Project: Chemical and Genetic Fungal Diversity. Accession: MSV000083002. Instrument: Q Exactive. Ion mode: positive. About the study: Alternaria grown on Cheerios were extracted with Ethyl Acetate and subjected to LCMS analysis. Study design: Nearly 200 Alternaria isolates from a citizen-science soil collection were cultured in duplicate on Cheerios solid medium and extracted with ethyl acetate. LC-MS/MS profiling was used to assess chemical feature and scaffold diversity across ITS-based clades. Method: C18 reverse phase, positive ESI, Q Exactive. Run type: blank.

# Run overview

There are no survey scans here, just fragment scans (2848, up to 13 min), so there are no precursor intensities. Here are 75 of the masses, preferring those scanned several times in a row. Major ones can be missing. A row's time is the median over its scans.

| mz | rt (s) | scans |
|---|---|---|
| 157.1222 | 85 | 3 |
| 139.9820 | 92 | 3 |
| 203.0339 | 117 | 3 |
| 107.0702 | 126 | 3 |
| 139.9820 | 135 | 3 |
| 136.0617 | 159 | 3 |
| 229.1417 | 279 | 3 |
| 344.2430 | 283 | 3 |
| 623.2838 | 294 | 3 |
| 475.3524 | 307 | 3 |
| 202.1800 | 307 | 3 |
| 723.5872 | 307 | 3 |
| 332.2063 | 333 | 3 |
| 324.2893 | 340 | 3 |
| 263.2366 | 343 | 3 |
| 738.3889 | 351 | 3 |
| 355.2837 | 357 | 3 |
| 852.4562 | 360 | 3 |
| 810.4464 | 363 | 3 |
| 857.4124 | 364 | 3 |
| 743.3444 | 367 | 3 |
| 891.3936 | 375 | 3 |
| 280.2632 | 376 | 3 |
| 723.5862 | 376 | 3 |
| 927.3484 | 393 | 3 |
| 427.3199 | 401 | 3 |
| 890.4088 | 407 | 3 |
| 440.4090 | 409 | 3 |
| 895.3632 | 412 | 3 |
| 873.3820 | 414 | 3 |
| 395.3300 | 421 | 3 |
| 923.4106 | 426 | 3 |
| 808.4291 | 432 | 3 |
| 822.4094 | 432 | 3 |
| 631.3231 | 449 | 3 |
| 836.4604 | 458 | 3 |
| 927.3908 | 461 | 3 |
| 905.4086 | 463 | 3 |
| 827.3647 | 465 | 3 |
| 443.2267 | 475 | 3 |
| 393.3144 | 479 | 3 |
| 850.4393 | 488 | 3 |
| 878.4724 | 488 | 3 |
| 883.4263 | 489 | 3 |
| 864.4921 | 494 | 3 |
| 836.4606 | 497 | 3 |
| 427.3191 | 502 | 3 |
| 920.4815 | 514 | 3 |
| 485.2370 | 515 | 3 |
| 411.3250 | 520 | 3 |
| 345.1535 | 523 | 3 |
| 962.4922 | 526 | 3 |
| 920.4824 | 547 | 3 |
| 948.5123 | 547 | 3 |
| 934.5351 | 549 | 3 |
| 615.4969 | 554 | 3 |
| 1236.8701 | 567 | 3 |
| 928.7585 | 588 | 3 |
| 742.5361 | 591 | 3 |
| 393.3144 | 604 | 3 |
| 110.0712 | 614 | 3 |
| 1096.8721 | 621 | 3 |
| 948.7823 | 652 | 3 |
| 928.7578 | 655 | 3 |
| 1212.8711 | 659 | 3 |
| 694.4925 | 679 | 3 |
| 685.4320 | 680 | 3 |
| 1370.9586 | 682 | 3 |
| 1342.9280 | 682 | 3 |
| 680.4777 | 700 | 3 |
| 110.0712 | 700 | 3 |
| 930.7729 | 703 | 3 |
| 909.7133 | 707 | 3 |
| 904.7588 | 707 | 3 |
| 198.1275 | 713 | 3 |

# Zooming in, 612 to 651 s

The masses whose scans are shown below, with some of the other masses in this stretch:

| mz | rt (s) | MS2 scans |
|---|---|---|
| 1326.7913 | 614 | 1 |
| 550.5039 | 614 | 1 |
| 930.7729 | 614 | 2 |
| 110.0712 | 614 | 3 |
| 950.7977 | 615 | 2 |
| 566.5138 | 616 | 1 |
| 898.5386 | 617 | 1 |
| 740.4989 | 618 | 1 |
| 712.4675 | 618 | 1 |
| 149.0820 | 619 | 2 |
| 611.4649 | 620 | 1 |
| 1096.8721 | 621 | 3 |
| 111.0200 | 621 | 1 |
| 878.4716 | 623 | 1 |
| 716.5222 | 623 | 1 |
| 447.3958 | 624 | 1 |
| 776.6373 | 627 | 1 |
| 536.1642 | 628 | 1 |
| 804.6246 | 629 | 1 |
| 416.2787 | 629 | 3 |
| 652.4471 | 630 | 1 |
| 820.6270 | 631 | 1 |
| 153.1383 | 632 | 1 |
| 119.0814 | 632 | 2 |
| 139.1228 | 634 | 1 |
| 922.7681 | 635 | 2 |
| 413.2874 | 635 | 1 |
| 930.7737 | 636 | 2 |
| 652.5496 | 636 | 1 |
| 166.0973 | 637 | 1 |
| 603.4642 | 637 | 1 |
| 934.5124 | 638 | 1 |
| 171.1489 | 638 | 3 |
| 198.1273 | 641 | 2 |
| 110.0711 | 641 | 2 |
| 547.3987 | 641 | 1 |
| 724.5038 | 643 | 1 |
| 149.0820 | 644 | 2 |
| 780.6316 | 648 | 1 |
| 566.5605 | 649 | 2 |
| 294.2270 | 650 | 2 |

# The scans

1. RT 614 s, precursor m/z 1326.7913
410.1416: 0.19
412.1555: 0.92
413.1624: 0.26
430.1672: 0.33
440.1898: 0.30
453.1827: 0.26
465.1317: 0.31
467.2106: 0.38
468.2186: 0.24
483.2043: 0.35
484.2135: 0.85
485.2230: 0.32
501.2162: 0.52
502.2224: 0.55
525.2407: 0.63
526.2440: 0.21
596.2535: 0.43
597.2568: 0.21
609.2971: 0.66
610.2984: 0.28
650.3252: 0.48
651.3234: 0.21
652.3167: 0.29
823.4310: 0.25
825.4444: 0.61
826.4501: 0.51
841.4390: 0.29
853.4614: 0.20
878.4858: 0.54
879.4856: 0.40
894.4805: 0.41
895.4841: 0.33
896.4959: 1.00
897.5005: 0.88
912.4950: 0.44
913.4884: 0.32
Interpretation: Tentative composition C63H112N11O17S+. (p = 0.51)

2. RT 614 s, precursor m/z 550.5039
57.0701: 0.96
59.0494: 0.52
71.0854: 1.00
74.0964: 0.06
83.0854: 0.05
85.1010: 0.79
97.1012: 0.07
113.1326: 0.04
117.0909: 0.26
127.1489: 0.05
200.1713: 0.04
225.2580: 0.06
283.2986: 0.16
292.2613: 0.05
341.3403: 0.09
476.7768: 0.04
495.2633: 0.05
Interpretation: Fragments with one fitting formula: 117.0909 C6H13O2+, 97.1012 C7H13+, 85.1010 C6H13+, 83.0854 C6H11+, 74.0964 C4H12N+, 71.0854 C5H11+, 59.0494 C3H7O+, 57.0701 C4H9+. No formula scored well. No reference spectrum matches.

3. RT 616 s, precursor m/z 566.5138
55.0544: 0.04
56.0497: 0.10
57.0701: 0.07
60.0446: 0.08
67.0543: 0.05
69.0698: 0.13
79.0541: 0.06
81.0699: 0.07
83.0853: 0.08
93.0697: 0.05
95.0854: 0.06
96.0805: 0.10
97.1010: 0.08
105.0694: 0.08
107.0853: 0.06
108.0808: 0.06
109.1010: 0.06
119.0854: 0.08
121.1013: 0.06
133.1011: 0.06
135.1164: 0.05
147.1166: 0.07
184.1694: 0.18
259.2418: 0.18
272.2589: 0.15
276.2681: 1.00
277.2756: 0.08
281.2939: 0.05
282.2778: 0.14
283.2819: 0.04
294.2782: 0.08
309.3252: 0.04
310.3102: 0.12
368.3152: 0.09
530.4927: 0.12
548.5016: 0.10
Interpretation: Probably Cer 35:2;O3, C35H67NO4, as [M+H]+. (p = 0.78).
Assigned peaks: 55.0544: C4H7+ | 56.0497: C3H6N+ | 57.0701: C4H9+ | 60.0446: C2H6NO+ | 67.0543: C5H7+ | 69.0698: C5H9+ | 79.0541: C6H7+ | 81.0699: C6H9+ | 83.0853: C6H11+ | 93.0697: C7H9+ | 95.0854: C7H11+ | 96.0805: C6H10N+ | 97.1010: C7H13+ | 105.0694: C8H9+ | 107.0853: C8H11+ | 108.0808: C7H10N+ | 109.1010: C8H13+ | 119.0854: C9H11+ | 121.1013: C9H13+ | 133.1011: C10H13+ | 135.1164: C10H15+ | 147.1166: C11H15+ | 184.1694: C11H22NO+ | 259.2418: C19H31+ | 272.2589: C16H34NO2+ | 276.2681: C19H34N+ | 282.2778: C18H36NO+ | 294.2782: C19H36NO+ | 310.3102: C20H40NO+ | 368.3152: C22H42NO3+ | 530.4927: C35H64NO2+ (2 H2O lost) | 548.5016: C35H66NO3+ (H2O lost)

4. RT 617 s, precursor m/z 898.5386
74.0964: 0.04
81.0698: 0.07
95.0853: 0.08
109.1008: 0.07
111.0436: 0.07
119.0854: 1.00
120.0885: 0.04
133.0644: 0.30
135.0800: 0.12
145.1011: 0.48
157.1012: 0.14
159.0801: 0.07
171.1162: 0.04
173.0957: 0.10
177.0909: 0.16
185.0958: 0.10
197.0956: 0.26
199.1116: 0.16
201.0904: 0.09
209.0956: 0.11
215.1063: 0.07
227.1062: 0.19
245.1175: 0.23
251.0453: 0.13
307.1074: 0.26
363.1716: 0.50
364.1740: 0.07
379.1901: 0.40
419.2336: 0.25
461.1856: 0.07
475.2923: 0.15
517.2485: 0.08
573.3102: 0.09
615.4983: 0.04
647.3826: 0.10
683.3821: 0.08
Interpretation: Fragments with one fitting formula: 157.1012 C12H13+, 145.1011 C11H13+, 135.0800 C9H11O+, 119.0854 C9H11+, 111.0436 C6H7O2+, 109.1008 C8H13+, 95.0853 C7H11+, 81.0698 C6H9+. No formula scored well. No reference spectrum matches.

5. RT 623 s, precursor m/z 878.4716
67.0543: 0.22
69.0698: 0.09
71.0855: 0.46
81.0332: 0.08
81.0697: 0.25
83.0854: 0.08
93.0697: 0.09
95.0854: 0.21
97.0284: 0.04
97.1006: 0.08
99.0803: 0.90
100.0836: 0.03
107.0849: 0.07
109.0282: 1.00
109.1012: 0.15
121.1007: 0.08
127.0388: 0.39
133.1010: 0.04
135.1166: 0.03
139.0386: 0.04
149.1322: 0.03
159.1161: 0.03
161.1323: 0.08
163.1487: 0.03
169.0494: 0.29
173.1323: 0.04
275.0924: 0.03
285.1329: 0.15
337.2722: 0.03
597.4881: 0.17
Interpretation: Tentative composition C42H72NO18+. (p = 0.56).
Assigned peaks: 67.0543: C5H7+ | 69.0698: C5H9+ | 71.0855: C5H11+ | 81.0332: C5H5O+ | 81.0697: C6H9+ | 83.0854: C6H11+ | 93.0697: C7H9+ | 95.0854: C7H11+ | 97.1006: C7H13+ | 99.0803: C6H11O+ | 107.0849: C8H11+ | 109.0282: C6H5O2+ | 109.1012: C8H13+ | 121.1007: C9H13+ | 127.0388: C6H7O3+ | 133.1010: C10H13+ | 161.1323: C12H17+ | 169.0494: C8H9O4+ | 285.1329: C14H21O6+ | 597.4881: C39H65O4+

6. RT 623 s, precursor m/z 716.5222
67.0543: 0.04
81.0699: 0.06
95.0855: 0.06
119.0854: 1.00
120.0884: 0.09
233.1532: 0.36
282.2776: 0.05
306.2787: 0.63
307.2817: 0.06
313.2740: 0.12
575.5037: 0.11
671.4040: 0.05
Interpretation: Tentative composition C39H75NO8P+. This spectrum alone may not be enough to confirm it. (p = 0.67).
Assigned peaks: 67.0543: C5H7+ | 81.0699: C6H9+ | 95.0855: C7H11+ | 119.0854: C9H11+ | 233.1532: C15H21O2+ | 282.2776: C18H36NO+ | 306.2787: C20H36NO+ | 313.2740: C19H37O3+ | 575.5037: C37H67O4+

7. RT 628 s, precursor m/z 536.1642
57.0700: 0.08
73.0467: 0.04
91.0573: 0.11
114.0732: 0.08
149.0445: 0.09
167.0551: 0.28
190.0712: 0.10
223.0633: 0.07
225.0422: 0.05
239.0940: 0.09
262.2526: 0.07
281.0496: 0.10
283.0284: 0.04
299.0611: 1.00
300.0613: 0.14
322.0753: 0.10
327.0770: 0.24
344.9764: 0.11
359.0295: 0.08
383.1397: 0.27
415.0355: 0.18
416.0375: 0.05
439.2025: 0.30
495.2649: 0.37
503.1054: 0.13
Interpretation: Reads as siloxane background ion. A better scan would help confirm this. (p = 0.93)

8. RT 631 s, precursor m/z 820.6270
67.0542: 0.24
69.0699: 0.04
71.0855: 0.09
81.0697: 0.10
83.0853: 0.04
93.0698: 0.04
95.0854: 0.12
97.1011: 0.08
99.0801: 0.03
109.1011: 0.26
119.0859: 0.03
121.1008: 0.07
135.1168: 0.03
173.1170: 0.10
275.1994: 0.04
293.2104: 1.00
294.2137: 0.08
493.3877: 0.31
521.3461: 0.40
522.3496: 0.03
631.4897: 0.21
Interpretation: Fragments with one fitting formula: 173.1170 C9H17O3+, 121.1008 C9H13+, 109.1011 C8H13+, 97.1011 C7H13+, 95.0854 C7H11+, 81.0697 C6H9+, 71.0855 C5H11+, 67.0542 C5H7+. No formula scored well. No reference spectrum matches.

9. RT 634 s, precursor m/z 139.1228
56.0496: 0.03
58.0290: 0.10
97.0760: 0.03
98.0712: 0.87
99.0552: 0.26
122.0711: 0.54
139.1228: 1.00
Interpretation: Tentative composition C8H15N2+. This spectrum alone may not be enough to confirm it. Much of the strong signal is not assigned to this ion.

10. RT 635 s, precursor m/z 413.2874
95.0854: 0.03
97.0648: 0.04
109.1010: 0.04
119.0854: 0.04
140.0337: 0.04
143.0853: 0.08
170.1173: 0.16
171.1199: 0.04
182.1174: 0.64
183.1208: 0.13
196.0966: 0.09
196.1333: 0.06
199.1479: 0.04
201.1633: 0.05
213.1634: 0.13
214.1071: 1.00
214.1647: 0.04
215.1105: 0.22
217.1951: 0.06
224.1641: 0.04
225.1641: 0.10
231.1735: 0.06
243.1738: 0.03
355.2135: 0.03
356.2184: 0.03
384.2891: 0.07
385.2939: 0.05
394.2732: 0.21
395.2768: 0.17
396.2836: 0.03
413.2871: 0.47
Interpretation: Tentative composition C26H38NO3+. The selected precursor is its M+1 isotope peak.

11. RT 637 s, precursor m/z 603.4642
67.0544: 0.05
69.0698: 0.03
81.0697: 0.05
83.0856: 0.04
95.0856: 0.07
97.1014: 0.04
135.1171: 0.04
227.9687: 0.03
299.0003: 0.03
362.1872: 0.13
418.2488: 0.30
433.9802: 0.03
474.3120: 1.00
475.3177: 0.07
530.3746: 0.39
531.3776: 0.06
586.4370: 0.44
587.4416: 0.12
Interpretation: Tentative composition C36H64N2O3P+. This ion alone may not settle the call. (p = 0.84).
Assigned peaks: 67.0544: C5H7+ | 81.0697: C6H9+ | 95.0856: C7H11+ | 362.1872: C20H29NO3P+ | 418.2488: C24H37NO3P+ | 474.3120: C28H45NO3P+ | 530.3746: C32H53NO3P+ (C4H11N lost) | 586.4370: C36H61NO3P+ (NH3 lost)

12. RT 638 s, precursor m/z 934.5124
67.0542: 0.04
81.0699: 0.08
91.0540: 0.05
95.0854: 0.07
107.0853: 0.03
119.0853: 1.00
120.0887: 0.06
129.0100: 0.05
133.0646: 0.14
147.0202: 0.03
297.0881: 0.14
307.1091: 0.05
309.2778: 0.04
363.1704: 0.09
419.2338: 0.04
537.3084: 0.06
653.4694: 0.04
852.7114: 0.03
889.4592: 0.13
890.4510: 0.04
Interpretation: Fragments with one fitting formula: 119.0853 C9H11+, 95.0854 C7H11+, 81.0699 C6H9+. No formula scored well. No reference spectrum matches.

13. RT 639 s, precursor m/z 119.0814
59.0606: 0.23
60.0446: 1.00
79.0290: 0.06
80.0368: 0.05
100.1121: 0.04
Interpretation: Composition C4H11N2O2+; not identified further. (p = 1.00). Class: Carboxylic acids and derivatives.
Assigned peaks: 59.0606: C2H7N2+ (C2H4O2 lost) | 60.0446: C2H6NO+ (C2H5NO lost)

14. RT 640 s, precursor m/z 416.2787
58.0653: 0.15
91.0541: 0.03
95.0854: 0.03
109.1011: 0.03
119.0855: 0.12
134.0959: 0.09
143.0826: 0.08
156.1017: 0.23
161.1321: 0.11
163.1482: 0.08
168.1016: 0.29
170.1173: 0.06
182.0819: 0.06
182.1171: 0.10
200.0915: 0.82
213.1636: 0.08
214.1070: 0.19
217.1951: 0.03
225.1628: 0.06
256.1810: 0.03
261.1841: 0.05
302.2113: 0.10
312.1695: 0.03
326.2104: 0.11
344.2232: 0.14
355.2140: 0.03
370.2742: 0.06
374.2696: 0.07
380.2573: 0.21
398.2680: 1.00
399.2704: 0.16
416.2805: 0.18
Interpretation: Level 3: related to the [M+H]+ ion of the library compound, CCC(C)c1c(O)c(C(=O)C2C3C(C)CC(C)CC3C=CC2C2(C)OC2C)c(O)n1C, with -CH2 (-14.0157 Da). 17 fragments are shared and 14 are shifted. Ion C25H38NO4+, neutral C25H37NO4. Most simply one CH2 fewer (demethylated form or lower homolog), position undetermined. The formula is firmer than the structure.
Assigned peaks: 91.0541: C7H7+ | 95.0854: C7H11+ | 109.1011: C8H13+ | 119.0855: C9H11+ | 156.1017: C8H14NO2+ | 161.1321: C12H17+ | 163.1482: C12H19+ | 168.1016: C9H14NO2+ | 170.1173: C9H16NO2+ | 182.0819: C9H12NO3+ | 182.1171: C10H16NO2+ | 200.0915: C9H14NO4+ | 213.1636: C16H21+ | 214.1070: C10H16NO4+ | 217.1951: C16H25+ | 225.1628: C17H21+ | 261.1841: C17H25O2+ | 302.2113: C19H28NO2+ | 326.2104: C21H28NO2+ (C4H10O2 lost) | 370.2742: C24H36NO2+ (CH2O2 lost) | 374.2696: C23H36NO3+ (C2H2O lost) | 380.2573: C25H34NO2+ (2 H2O lost) | 398.2680: C25H36NO3+ (H2O lost) | 416.2805: precursor

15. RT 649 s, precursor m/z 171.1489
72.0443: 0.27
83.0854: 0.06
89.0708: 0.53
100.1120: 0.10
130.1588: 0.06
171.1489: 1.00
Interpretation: Tentatively 3-Cyclohexyl-1,1-dimethylurea, CN(C)C(=O)NC1CCCCC1 (C9H18N2O, [M+H]+). (p = 0.53).
Assigned peaks: 72.0443: C3H6NO+ (C6H13N lost) | 83.0854: C6H11+ (C3H8N2O lost) | 89.0708: C3H9N2O+ (C6H10 lost) | 100.1120: C6H14N+ (C3H5NO lost) | 171.1489: precursor
Structure candidates for C9H18N2O [M+H]+, most likely first: 3-Cyclohexyl-1,1-dimethylurea, CN(C)C(=O)NC1CCCCC1 0.53 | none of these 0.47

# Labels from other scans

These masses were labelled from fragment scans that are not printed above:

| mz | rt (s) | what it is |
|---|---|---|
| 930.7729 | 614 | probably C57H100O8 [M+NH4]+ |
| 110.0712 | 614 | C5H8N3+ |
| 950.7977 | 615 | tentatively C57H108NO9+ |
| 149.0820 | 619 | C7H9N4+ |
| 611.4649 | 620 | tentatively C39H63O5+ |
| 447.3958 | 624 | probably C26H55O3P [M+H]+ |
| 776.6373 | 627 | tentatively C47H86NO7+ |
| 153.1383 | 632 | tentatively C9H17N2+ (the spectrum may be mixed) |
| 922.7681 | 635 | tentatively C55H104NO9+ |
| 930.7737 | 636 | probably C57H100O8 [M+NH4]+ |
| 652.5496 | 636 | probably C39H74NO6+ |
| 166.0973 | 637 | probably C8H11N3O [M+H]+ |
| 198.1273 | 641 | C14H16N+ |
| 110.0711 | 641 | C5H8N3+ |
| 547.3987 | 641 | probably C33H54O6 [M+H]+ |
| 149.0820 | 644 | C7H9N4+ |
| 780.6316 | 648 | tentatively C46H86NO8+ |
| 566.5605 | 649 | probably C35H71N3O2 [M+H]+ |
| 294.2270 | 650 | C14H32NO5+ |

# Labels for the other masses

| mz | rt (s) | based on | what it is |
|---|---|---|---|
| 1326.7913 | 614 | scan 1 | tentatively C63H112N11O17S+ |
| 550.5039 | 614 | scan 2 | unlabelled |
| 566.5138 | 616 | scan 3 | likely Cer 35:2;O3, C35H67NO4 [M+H]+ |
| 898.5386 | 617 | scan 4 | unlabelled |
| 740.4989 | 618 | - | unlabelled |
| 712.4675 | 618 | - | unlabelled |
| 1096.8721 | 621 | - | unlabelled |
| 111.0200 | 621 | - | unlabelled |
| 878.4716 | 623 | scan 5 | tentatively C42H72NO18+ |
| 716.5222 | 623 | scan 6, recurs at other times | tentatively C39H75NO8P+ (perhaps background, or a peak's tail) |
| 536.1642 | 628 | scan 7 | probably a siloxane background ion |
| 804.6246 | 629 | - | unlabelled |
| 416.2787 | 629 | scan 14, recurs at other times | probably C25H37NO4 [M+H]+ (perhaps background, or a peak's tail) |
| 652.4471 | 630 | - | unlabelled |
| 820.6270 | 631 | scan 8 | unlabelled |
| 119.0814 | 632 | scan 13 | C4H11N2O2+ |
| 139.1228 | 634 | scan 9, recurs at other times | tentatively C8H15N2+ (the spectrum may be mixed) (perhaps background, or a peak's tail) |
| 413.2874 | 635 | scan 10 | perhaps an isotope peak of C26H38NO3+ |
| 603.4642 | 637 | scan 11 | tentatively C36H64N2O3P+ |
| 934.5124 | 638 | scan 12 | unlabelled |
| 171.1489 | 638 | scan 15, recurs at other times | tentatively 3-Cyclohexyl-1,1-dimethylurea, C9H18N2O [M+H]+ (perhaps background, or a peak's tail) |
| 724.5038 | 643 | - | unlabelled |